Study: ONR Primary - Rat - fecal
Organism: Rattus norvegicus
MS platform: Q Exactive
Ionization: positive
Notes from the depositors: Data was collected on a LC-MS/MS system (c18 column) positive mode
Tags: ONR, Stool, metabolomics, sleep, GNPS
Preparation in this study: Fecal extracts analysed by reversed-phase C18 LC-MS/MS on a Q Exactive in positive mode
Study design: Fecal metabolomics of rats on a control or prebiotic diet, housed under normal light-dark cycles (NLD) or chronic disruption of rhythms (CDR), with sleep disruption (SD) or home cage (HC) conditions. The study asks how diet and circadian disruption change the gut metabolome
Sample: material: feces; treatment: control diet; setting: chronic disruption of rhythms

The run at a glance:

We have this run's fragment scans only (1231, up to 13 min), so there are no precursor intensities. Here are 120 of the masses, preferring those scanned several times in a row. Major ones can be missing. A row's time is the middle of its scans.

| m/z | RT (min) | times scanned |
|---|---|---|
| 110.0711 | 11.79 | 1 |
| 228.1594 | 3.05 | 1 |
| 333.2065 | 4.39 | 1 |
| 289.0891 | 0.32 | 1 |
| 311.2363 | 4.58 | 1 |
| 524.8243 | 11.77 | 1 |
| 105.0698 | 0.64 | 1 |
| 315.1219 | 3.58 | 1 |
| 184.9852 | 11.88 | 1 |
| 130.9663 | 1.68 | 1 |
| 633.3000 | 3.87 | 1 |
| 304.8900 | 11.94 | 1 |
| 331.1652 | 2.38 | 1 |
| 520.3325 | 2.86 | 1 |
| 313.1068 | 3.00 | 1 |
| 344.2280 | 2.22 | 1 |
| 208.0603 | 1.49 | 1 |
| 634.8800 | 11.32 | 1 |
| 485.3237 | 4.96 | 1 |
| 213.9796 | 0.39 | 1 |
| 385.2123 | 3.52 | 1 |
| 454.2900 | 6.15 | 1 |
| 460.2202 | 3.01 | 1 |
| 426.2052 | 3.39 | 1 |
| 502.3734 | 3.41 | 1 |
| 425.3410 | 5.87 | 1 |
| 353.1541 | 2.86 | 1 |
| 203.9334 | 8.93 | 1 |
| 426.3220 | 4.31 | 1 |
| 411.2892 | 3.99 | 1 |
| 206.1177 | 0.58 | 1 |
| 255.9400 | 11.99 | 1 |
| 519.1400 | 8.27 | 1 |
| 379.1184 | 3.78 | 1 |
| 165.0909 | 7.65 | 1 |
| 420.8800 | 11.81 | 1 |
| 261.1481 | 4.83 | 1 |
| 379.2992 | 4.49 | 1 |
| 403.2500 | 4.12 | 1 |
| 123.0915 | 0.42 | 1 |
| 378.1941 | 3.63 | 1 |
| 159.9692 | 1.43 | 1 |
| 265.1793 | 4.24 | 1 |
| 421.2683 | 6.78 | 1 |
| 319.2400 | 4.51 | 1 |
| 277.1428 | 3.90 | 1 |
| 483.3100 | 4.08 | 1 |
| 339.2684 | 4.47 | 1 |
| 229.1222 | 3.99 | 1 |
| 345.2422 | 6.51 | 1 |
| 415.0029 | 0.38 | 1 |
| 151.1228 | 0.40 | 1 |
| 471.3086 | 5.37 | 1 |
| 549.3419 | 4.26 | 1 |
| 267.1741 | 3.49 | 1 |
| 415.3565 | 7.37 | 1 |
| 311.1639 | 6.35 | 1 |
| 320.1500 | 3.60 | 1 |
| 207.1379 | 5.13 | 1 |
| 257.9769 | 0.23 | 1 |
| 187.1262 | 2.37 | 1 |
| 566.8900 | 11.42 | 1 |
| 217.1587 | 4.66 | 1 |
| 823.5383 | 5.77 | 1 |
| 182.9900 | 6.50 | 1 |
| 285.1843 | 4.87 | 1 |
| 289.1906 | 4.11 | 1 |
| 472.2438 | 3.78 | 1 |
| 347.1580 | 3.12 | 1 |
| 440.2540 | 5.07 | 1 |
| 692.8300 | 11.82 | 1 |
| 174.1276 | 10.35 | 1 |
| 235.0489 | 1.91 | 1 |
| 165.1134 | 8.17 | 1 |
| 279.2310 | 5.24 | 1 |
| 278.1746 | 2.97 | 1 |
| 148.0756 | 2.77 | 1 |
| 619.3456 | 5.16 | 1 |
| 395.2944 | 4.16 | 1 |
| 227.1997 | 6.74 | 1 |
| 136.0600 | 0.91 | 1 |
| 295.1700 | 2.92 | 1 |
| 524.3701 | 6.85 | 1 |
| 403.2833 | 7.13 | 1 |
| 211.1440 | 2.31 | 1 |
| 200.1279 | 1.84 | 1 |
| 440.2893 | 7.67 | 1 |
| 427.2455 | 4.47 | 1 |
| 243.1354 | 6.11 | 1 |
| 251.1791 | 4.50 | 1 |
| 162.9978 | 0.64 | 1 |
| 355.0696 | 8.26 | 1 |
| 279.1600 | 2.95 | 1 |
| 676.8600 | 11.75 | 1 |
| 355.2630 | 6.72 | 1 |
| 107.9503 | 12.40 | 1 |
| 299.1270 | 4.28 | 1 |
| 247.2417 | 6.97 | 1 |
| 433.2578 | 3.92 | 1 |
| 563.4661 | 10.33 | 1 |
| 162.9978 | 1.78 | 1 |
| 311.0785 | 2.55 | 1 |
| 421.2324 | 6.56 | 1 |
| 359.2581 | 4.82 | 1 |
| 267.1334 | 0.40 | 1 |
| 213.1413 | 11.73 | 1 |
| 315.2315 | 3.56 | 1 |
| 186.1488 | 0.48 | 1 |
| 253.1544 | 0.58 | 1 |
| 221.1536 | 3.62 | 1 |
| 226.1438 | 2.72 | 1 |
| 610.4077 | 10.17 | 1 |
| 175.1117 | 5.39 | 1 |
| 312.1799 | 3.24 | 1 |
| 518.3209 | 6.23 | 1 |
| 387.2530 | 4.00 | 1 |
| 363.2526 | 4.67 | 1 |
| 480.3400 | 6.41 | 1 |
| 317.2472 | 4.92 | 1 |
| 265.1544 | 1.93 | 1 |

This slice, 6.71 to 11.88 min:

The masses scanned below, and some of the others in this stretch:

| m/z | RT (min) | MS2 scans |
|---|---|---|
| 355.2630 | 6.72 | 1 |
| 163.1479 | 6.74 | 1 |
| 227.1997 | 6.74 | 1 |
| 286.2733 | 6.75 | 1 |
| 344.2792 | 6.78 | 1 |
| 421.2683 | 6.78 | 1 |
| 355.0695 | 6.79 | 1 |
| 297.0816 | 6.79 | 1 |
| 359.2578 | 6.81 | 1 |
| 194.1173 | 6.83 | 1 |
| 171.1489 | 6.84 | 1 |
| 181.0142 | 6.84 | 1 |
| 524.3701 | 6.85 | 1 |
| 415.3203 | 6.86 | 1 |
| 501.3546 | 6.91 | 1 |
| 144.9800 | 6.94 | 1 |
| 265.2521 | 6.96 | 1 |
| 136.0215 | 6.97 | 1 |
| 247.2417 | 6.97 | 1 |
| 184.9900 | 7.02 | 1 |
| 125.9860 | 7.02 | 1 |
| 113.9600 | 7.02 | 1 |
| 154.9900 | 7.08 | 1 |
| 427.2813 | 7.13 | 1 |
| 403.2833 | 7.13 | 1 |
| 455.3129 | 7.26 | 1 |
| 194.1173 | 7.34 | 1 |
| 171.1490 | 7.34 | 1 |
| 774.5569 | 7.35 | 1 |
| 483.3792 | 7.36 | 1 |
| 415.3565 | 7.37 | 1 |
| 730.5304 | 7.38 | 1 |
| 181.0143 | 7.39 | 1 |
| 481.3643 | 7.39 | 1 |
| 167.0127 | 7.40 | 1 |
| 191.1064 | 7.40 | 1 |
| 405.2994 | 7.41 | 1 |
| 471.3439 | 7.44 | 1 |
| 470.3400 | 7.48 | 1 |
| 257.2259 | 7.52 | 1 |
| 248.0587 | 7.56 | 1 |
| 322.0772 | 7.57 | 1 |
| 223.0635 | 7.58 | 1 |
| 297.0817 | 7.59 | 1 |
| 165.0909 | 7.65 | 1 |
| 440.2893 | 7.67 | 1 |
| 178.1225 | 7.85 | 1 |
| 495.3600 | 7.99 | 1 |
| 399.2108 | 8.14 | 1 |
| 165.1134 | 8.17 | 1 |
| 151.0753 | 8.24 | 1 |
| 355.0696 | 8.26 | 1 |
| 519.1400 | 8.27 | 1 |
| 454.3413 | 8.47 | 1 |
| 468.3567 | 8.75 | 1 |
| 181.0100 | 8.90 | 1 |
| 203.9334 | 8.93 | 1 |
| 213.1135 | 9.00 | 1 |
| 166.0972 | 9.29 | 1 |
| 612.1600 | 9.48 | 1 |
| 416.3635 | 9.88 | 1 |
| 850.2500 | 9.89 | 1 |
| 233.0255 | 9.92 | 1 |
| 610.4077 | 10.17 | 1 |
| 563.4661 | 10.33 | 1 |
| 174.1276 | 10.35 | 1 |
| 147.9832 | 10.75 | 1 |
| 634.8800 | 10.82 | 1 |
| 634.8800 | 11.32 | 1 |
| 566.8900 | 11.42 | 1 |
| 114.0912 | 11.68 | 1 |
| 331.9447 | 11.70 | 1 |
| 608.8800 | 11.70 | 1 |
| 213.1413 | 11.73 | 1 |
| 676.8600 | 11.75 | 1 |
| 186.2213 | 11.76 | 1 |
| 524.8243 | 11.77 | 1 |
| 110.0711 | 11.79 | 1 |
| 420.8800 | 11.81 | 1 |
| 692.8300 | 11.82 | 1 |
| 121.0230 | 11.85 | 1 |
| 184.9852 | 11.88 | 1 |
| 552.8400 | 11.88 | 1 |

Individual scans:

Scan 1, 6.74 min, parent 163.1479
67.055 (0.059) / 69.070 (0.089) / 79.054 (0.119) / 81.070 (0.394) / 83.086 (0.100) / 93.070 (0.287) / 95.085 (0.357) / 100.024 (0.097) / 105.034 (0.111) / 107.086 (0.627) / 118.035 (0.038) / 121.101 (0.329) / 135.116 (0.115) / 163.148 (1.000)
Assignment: The ion is C12H19+.
Peaks: 67.055 C5H7+ loss of C7H12; 69.070 C5H9+ loss of C7H10; 79.054 C6H7+ loss of C6H12; 81.070 C6H9+ loss of C6H10; 83.086 C6H11+ loss of C6H8; 93.070 C7H9+ loss of C5H10; 95.085 C7H11+ loss of C5H8; 107.086 C8H11+ loss of C4H8; 121.101 C9H13+ loss of C3H6; 135.116 C10H15+ loss of C2H4; 163.148 precursor

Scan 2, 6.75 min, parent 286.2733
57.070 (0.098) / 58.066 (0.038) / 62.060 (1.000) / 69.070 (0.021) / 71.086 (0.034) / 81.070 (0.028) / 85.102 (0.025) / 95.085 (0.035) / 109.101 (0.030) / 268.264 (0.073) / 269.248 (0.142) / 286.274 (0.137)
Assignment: Putatively Pentadecanoyl Ethanolamide (C17H35NO2, [M+H]+): CCCCCCCCCCCCCCC(=O)NCCO Shorthand NAE 15:0. Chain isomers are possible.
Peaks: 57.070 C4H9+; 62.060 C2H8NO+; 69.070 C5H9+; 71.086 C5H11+; 81.070 C6H9+; 85.102 C6H13+; 95.085 C7H11+; 109.101 C8H13+; 268.264 C17H34NO+ loss of H2O; 269.248 C17H33O2+ loss of NH3; 286.274 precursor

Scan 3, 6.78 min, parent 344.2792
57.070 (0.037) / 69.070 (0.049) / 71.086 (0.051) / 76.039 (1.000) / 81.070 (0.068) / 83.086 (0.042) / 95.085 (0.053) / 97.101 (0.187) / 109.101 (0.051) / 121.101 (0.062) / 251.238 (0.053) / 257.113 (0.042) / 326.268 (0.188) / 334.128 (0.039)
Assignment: The ion is C19H38NO4+. Likely class: Carboxylic acids and derivatives.
Peaks: 69.070 C5H9+; 71.086 C5H11+; 76.039 C2H6NO2+; 81.070 C6H9+; 83.086 C6H11+; 95.085 C7H11+; 97.101 C7H13+; 109.101 C8H13+; 121.101 C9H13+; 251.238 C17H31O+ loss of C2H7NO3; 326.268 C19H36NO3+ loss of H2O

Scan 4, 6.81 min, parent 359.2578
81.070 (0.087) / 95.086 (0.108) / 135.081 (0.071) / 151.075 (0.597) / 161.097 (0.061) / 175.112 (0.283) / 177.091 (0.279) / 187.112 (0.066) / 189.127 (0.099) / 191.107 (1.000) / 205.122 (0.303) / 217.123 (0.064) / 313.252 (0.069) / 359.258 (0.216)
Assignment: The ion is C23H35O3+.
Peaks: 81.070 C6H9+; 95.086 C7H11+; 135.081 C9H11O+; 151.075 C9H11O2+; 161.097 C11H13O+; 175.112 C12H15O+; 177.091 C11H13O2+; 187.112 C13H15O+; 189.127 C13H17O+; 191.107 C12H15O2+; 205.122 C13H17O2+; 217.123 C14H17O2+; 313.252 C22H33O+ loss of CH2O2; 359.258 precursor

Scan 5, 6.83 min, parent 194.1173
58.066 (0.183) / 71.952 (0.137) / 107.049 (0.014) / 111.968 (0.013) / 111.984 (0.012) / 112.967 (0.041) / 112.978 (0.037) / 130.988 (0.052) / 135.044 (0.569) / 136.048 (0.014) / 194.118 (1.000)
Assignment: C11H16NO2+; most likely C11H16NO2 as [M]+. No structure assigned.
Peaks: 58.066 C3H8N+; 135.044 C8H7O2+ loss of C3H9N; 194.118 precursor
Possible structures for C11H16NO2 [M]+ (probability): (4-carboxyphenyl)methyl-trimethylazanium, C[N+](C)(C)Cc1ccc(C(=O)O)cc1 (48%); (3-carboxyphenyl)methyl-trimethylazanium, C[N+](C)(C)Cc1cccc(C(=O)O)c1 (3%); not listed (49%)

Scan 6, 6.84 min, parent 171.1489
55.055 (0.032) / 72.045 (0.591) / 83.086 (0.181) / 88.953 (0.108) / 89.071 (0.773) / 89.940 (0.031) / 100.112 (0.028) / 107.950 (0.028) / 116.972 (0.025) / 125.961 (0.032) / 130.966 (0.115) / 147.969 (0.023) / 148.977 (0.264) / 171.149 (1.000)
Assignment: Tentatively 3-Cyclohexyl-1,1-dimethylurea, CN(C)C(=O)NC1CCCCC1 (C9H18N2O, [M+H]+).
Peaks: 55.055 C4H7+; 72.045 C3H6NO+ loss of C6H13N; 83.086 C6H11+ loss of C3H8N2O; 89.071 C3H9N2O+ loss of C6H10; 171.149 precursor
Possible structures for C9H18N2O [M+H]+ (probability): 3-Cyclohexyl-1,1-dimethylurea, CN(C)C(=O)NC1CCCCC1 (57%); not listed (43%)

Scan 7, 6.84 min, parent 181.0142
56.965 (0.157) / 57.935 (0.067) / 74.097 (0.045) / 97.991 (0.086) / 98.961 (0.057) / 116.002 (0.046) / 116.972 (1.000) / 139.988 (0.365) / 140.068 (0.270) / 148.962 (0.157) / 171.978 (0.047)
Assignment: Reads as inorganic or metal-containing ion.

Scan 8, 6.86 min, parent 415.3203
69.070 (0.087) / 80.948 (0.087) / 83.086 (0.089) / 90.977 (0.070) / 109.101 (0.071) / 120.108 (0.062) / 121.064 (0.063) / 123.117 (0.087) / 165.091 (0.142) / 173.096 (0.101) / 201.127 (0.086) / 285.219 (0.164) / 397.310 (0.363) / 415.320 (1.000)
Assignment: C27H43O3+; most likely C27H42O3 as [M+H]+. No structure assigned.
Peaks: 69.070 C5H9+; 83.086 C6H11+; 109.101 C8H13+; 123.117 C9H15+; 165.091 C10H13O2+; 173.096 C12H13O+; 201.127 C14H17O+; 397.310 C27H41O2+ loss of H2O; 415.320 precursor
Possible structures for C27H42O3 [M+H]+ (probability): 7-Nor-Ergosterolide, C=C(CCC(C)C1CCC2C3=C(CCC21C)C1(C)CCC(O)CC1C(=O)O3)C(C)C (29%); CC(C)=C(C)CCC(C)C1CCC2C3=C(CCC21C)C1(C)CCC(O)CC1C(=O)O3 (9%); delta7-Dafachronic acid, CC(CCCC(C)C1CCC2C3=CCC4CC(=O)CCC4(C)C3CCC21C)C(=O)O (8%); C=C(CCC(C)C1CCC2=C3OC(=O)C4CC(O)CCC4(C)C3CCC21C)C(C)C (6%); not listed (48%)

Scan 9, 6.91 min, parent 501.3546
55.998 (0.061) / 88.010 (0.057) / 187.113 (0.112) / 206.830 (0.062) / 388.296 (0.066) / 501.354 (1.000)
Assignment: Tentative composition C29H50NaO5+. A better scan would help confirm this.

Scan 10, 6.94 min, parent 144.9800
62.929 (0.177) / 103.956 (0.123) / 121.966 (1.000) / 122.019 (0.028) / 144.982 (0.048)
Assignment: Reads as inorganic or metal-containing ion. A better scan would help confirm this.

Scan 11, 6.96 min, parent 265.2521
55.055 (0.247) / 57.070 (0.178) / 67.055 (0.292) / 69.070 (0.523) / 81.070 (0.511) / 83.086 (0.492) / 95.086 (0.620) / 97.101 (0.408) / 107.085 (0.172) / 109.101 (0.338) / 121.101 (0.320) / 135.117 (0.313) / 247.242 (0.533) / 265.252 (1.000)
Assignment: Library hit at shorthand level: FA 18:1 | C18H34O2 | [M+H-H2O]+.
Peaks: 55.055 C4H7+; 57.070 C4H9+; 67.055 C5H7+; 69.070 C5H9+; 81.070 C6H9+; 83.086 C6H11+; 95.086 C7H11+; 97.101 C7H13+; 107.085 C8H11+; 109.101 C8H13+; 121.101 C9H13+; 135.117 C10H15+; 247.242 C18H31+ loss of H2O; 265.252 precursor

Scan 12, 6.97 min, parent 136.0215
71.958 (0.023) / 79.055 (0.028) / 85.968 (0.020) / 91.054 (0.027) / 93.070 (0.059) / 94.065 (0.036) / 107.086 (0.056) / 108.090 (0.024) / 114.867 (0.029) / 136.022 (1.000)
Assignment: Tentative composition C7H6NS+. The call may need more than this one scan.

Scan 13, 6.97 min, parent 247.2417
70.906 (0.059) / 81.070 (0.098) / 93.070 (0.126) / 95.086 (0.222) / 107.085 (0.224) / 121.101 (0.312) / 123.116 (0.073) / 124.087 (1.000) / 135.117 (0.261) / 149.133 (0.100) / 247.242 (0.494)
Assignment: Elutes with scan 11, and together they fit one molecule, C18H34O2, as [M+H-H2O]+ there and [M+H-2H2O]+ here. So this ion is probably C18H31+.
Peaks: 81.070 C6H9+; 93.070 C7H9+; 95.086 C7H11+; 107.085 C8H11+; 121.101 C9H13+; 123.116 C9H15+; 135.117 C10H15+; 149.133 C11H17+ loss of C7H14; 247.242 precursor
Possible structures (probability): octadeca-7,9,12-trien-6-ol, CCCCCC=CCC=CC=CC(O)CCCCC as [M+H-H2O]+ (14%); octadeca-3,6,9,11-tetraene, CCC=CCC=CCC=CC=CCCCCCC as [M+H]+ (10%); not listed (76%)

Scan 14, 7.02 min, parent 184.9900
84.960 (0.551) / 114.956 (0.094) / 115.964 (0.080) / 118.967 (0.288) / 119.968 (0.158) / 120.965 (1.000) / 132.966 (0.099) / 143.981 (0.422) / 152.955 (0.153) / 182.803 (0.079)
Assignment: Reads as inorganic or metal-containing ion.

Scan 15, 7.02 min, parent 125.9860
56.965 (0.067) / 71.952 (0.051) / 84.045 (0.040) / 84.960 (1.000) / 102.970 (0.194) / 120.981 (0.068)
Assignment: Probably not a sample metabolite as such: calcium adduct ion, CaC3H4NO2+.

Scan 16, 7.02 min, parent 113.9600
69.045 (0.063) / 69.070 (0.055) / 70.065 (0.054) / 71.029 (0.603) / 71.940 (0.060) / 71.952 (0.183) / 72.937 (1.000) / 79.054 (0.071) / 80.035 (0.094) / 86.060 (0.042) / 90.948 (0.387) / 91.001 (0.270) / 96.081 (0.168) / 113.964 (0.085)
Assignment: No formula scored well. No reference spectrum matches.

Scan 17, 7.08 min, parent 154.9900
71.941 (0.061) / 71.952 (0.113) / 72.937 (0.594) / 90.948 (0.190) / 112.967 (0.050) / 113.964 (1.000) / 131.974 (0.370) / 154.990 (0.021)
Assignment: Reads as inorganic or metal-containing ion.

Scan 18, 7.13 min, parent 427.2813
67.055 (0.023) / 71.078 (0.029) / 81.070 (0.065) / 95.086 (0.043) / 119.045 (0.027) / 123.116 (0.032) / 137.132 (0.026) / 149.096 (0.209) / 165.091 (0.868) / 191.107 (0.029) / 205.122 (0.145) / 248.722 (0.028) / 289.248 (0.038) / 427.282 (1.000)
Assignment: Fragments with one fitting formula: 149.096 C10H13O+, 81.070 C6H9+. Ranked ion formulas (unconfirmed): C22H39N2O6+ 0.15. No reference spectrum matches.

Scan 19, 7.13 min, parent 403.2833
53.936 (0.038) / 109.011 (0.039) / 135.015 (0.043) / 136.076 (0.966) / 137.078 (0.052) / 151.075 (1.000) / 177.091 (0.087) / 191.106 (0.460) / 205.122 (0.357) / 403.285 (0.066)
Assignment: The ion is C25H39O4+. A better scan would help confirm this.
Peaks: 151.075 C9H11O2+; 177.091 C11H13O2+; 191.106 C12H15O2+; 205.122 C13H17O2+; 403.285 precursor

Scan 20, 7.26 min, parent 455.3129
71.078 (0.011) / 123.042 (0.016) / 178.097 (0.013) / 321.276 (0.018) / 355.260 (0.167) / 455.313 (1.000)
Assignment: C27H44NaO4+; most likely C27H44O4 as [M+Na]+. No structure assigned. A better scan would help confirm this.
Peaks: 123.042 C5H8NaO2+; 321.276 C19H38NaO2+; 355.260 C22H36NaO2+; 455.313 precursor

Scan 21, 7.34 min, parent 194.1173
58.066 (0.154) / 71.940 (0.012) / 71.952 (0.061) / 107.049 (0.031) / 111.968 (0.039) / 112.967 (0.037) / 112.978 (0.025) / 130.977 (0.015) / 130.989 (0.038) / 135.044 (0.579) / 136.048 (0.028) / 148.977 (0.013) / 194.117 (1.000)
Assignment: C11H16NO2+; most likely C11H16NO2 as [M]+. No structure assigned.
Peaks: 58.066 C3H8N+; 107.049 C7H7O+ loss of C4H9NO; 135.044 C8H7O2+ loss of C3H9N; 194.117 precursor
Possible structures for C11H16NO2 [M]+ (probability): (4-carboxyphenyl)methyl-trimethylazanium, C[N+](C)(C)Cc1ccc(C(=O)O)cc1 (48%); (3-carboxyphenyl)methyl-trimethylazanium, C[N+](C)(C)Cc1cccc(C(=O)O)c1 (3%); not listed (49%)

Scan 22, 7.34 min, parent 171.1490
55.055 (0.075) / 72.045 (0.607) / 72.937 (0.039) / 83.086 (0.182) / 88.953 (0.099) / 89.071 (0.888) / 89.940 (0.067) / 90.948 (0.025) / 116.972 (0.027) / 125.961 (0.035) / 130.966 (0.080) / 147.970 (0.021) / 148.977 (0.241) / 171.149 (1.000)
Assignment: Tentatively 3-Cyclohexyl-1,1-dimethylurea, CN(C)C(=O)NC1CCCCC1 (C9H18N2O, [M+H]+).
Peaks: 55.055 C4H7+; 72.045 C3H6NO+ loss of C6H13N; 83.086 C6H11+ loss of C3H8N2O; 89.071 C3H9N2O+ loss of C6H10; 171.149 precursor
Possible structures for C9H18N2O [M+H]+ (probability): 3-Cyclohexyl-1,1-dimethylurea, CN(C)C(=O)NC1CCCCC1 (58%); not listed (42%)

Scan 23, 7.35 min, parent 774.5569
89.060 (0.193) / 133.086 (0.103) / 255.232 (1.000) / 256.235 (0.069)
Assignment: Likely CCCCCCCCCCCCCC(=O)OCCOCCOCCOCCOCCOCCOCCOCCOCCOCCOCCOCCO or a close isomer (C38H76O14, [M+NH4]+).
Peaks: 89.060 C4H9O2+; 133.086 C6H13O3+; 255.232 C16H31O2+

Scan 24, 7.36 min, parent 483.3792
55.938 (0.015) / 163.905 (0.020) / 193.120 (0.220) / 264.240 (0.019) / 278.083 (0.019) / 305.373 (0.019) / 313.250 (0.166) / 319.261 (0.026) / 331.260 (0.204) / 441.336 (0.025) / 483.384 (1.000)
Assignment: Tentative composition C30H52NaO3+. A better scan would help confirm this.
Peaks: 193.120 C10H18NaO2+; 313.250 C20H34NaO+; 319.261 C19H36NaO2+; 331.260 C20H36NaO2+; 483.384 precursor

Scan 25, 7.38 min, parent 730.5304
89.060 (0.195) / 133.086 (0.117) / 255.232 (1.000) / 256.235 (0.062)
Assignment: Likely CCCCCCCCCCCCCC(=O)OCCOCCOCCOCCOCCOCCOCCOCCOCCOCCOCCO or a close isomer (C36H72O13, [M+NH4]+). Likely class: Fatty Acyls.
Peaks: 89.060 C4H9O2+; 133.086 C6H13O3+; 255.232 C16H31O2+

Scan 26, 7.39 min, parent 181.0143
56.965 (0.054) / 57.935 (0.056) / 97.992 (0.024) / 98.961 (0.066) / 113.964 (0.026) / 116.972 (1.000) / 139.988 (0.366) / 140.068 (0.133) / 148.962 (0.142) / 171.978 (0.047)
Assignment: Reads as inorganic or metal-containing ion.

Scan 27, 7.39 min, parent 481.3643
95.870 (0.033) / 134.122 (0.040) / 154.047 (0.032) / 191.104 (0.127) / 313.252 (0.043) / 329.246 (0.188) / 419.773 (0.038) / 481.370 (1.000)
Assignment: Ranked ion formulas (unconfirmed): C30H50NaO3+ 0.11. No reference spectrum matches.

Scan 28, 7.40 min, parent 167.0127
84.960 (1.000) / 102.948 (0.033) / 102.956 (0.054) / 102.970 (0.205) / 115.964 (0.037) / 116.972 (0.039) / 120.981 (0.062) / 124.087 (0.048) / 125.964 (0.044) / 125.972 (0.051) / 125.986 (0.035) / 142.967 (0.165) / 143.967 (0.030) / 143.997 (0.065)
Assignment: Reads as inorganic or metal-containing ion.

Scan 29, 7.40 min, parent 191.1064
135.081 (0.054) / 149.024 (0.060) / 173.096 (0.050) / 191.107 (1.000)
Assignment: C12H15O2+; most likely C12H14O2 as [M+H]+. No structure assigned.
Peaks: 135.081 C9H11O+ loss of C3H4O; 173.096 C12H13O+ loss of H2O; 191.107 precursor
Possible structures for C12H14O2 [M+H]+ (probability): 1-(6-hydroxy-2,3-dihydro-1H-inden-5-yl)propan-1-one, CCC(=O)c1cc2c(cc1O)CCC2 (13%); 1-(4-hydroxy-2,3-dihydro-1H-inden-5-yl)propan-1-one, CCC(=O)c1ccc2c(c1O)CCC2 (8%); 6-methoxy-8-methyl-3,4-dihydro-2H-naphthalen-1-one, COc1cc(C)c2c(c1)CCCC2=O (7%); not listed (72%)

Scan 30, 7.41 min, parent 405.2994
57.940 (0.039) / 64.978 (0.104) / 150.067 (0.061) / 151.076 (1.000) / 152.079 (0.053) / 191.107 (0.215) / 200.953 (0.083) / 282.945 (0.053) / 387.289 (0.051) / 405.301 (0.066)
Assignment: Tentatively 11'-Carboxy-gamma-chromanol, Cc1c(O)cc2c(c1C)OC(C)(CCCC(C)CCCC(C)CCC(=O)O)CC2 or a related isomer (C25H40O4, [M+H]+). Likely class: Prenol lipids.
Peaks: 151.076 C9H11O2+; 191.107 C12H15O2+; 387.289 C25H39O3+ loss of H2O; 405.301 precursor

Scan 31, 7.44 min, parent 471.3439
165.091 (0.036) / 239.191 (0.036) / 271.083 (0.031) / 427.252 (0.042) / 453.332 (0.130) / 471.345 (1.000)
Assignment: Tentative composition C28H48NaO4+.

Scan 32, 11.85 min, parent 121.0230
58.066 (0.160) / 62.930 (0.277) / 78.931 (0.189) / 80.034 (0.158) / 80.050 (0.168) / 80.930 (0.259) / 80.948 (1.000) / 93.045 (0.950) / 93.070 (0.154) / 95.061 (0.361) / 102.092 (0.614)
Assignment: No formula scored well. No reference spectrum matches.

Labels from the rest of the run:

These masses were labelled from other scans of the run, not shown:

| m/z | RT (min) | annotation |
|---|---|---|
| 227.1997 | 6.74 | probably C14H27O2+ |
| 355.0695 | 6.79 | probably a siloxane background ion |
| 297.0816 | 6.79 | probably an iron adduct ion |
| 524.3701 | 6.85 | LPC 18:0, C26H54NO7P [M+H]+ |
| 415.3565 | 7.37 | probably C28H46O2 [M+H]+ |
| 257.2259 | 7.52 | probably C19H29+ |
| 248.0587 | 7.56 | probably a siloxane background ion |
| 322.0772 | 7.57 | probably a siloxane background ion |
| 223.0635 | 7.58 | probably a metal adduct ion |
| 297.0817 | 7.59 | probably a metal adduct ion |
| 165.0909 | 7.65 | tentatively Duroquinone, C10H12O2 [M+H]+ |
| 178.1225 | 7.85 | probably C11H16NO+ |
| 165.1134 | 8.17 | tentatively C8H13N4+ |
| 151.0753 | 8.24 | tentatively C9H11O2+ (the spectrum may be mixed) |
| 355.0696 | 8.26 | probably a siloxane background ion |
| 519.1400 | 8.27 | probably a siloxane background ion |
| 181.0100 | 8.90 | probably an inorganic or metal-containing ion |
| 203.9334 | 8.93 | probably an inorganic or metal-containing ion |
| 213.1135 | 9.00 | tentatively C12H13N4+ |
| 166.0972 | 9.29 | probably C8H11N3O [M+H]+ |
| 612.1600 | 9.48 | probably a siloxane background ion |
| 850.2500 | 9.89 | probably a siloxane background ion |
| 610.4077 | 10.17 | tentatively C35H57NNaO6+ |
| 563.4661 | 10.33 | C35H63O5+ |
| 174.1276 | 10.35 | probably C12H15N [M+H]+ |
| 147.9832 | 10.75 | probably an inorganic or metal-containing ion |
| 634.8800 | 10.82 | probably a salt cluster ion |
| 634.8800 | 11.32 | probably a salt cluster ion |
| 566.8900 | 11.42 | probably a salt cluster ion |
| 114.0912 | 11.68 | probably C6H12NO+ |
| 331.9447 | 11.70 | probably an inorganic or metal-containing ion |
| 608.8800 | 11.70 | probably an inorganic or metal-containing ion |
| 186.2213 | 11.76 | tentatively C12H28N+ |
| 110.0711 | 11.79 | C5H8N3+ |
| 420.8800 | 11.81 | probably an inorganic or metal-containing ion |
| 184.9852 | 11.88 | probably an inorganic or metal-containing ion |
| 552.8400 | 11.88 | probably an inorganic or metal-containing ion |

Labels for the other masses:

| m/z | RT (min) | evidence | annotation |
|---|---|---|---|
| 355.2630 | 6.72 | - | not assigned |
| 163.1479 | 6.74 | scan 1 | C12H19+ |
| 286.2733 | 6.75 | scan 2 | putatively Pentadecanoyl Ethanolamide or an isomer, C17H35NO2 [M+H]+ |
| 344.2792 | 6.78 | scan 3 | C19H38NO4+ |
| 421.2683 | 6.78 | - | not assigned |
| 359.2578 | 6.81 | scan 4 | C23H35O3+ |
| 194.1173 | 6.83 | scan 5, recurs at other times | probably C11H16NO2 [M]+ (perhaps background, or a peak's tail) |
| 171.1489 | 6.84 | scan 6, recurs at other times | tentatively 3-Cyclohexyl-1,1-dimethylurea, C9H18N2O [M+H]+ (perhaps background, or a peak's tail) |
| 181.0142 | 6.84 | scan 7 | probably an inorganic or metal-containing ion |
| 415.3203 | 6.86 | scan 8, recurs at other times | probably C27H42O3 [M+H]+ (perhaps background, or a peak's tail) |
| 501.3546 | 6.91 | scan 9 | tentatively C29H50NaO5+ |
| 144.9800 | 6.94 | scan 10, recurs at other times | probably an inorganic or metal-containing ion (perhaps background, or a peak's tail) |
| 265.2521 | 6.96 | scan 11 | putatively FA 18:1, C18H34O2 [M+H-H2O]+ |
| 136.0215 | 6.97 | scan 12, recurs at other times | tentatively C7H6NS+ (perhaps background, or a peak's tail) |
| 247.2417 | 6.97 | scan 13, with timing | probably [M+H-2H2O]+ of the molecule that gives 265.2521 (putatively FA 18:1) |
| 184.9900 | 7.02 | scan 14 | probably an inorganic or metal-containing ion |
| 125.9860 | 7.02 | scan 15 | probably a calcium adduct ion |
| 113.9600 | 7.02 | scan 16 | not assigned |
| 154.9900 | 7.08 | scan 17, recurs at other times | probably an inorganic or metal-containing ion (perhaps background, or a peak's tail) |
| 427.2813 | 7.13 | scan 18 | not assigned |
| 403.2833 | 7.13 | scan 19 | probably C25H39O4+ |
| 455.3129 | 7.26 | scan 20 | probably C27H44O4 [M+Na]+ |
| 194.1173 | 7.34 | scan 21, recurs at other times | probably C11H16NO2 [M]+ (perhaps background, or a peak's tail) |
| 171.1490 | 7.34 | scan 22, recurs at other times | tentatively 3-Cyclohexyl-1,1-dimethylurea, C9H18N2O [M+H]+ (perhaps background, or a peak's tail) |
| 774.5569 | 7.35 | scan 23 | likely CCCCCCCCCCCCCC(=O)OCCOCCOCCOCCOCCOCCOCCOCCOCCOCCOCCOCCO or an isomer, C38H76O14 [M+NH4]+, usually a lab contaminant |
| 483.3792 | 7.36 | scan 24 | tentatively C30H52NaO3+ |
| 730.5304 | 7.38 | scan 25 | likely CCCCCCCCCCCCCC(=O)OCCOCCOCCOCCOCCOCCOCCOCCOCCOCCOCCO or an isomer, C36H72O13 [M+NH4]+, usually a lab contaminant |
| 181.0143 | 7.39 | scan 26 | probably an inorganic or metal-containing ion |
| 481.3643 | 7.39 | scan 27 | not assigned |
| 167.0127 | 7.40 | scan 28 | probably an inorganic or metal-containing ion |
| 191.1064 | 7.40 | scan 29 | probably C12H14O2 [M+H]+ |
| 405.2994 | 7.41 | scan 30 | tentatively 11'-Carboxy-gamma-chromanol or an isomer, C25H40O4 [M+H]+ |
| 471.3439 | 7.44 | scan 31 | tentatively C28H48NaO4+ |
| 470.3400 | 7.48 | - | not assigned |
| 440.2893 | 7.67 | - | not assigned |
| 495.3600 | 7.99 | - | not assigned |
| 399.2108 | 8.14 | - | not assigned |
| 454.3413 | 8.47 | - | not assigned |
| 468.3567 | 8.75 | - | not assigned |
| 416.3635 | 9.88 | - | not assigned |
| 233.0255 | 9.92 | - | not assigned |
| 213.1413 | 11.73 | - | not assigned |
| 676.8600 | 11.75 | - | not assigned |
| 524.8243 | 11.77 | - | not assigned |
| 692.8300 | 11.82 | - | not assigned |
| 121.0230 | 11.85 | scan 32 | not assigned |

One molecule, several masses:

- At 6.96 min, 2 masses probably come from one molecule, putatively FA 18:1 (C18H34O2): 265.2521 [M+H-H2O]+ and 247.2417 [M+H-2H2O]+.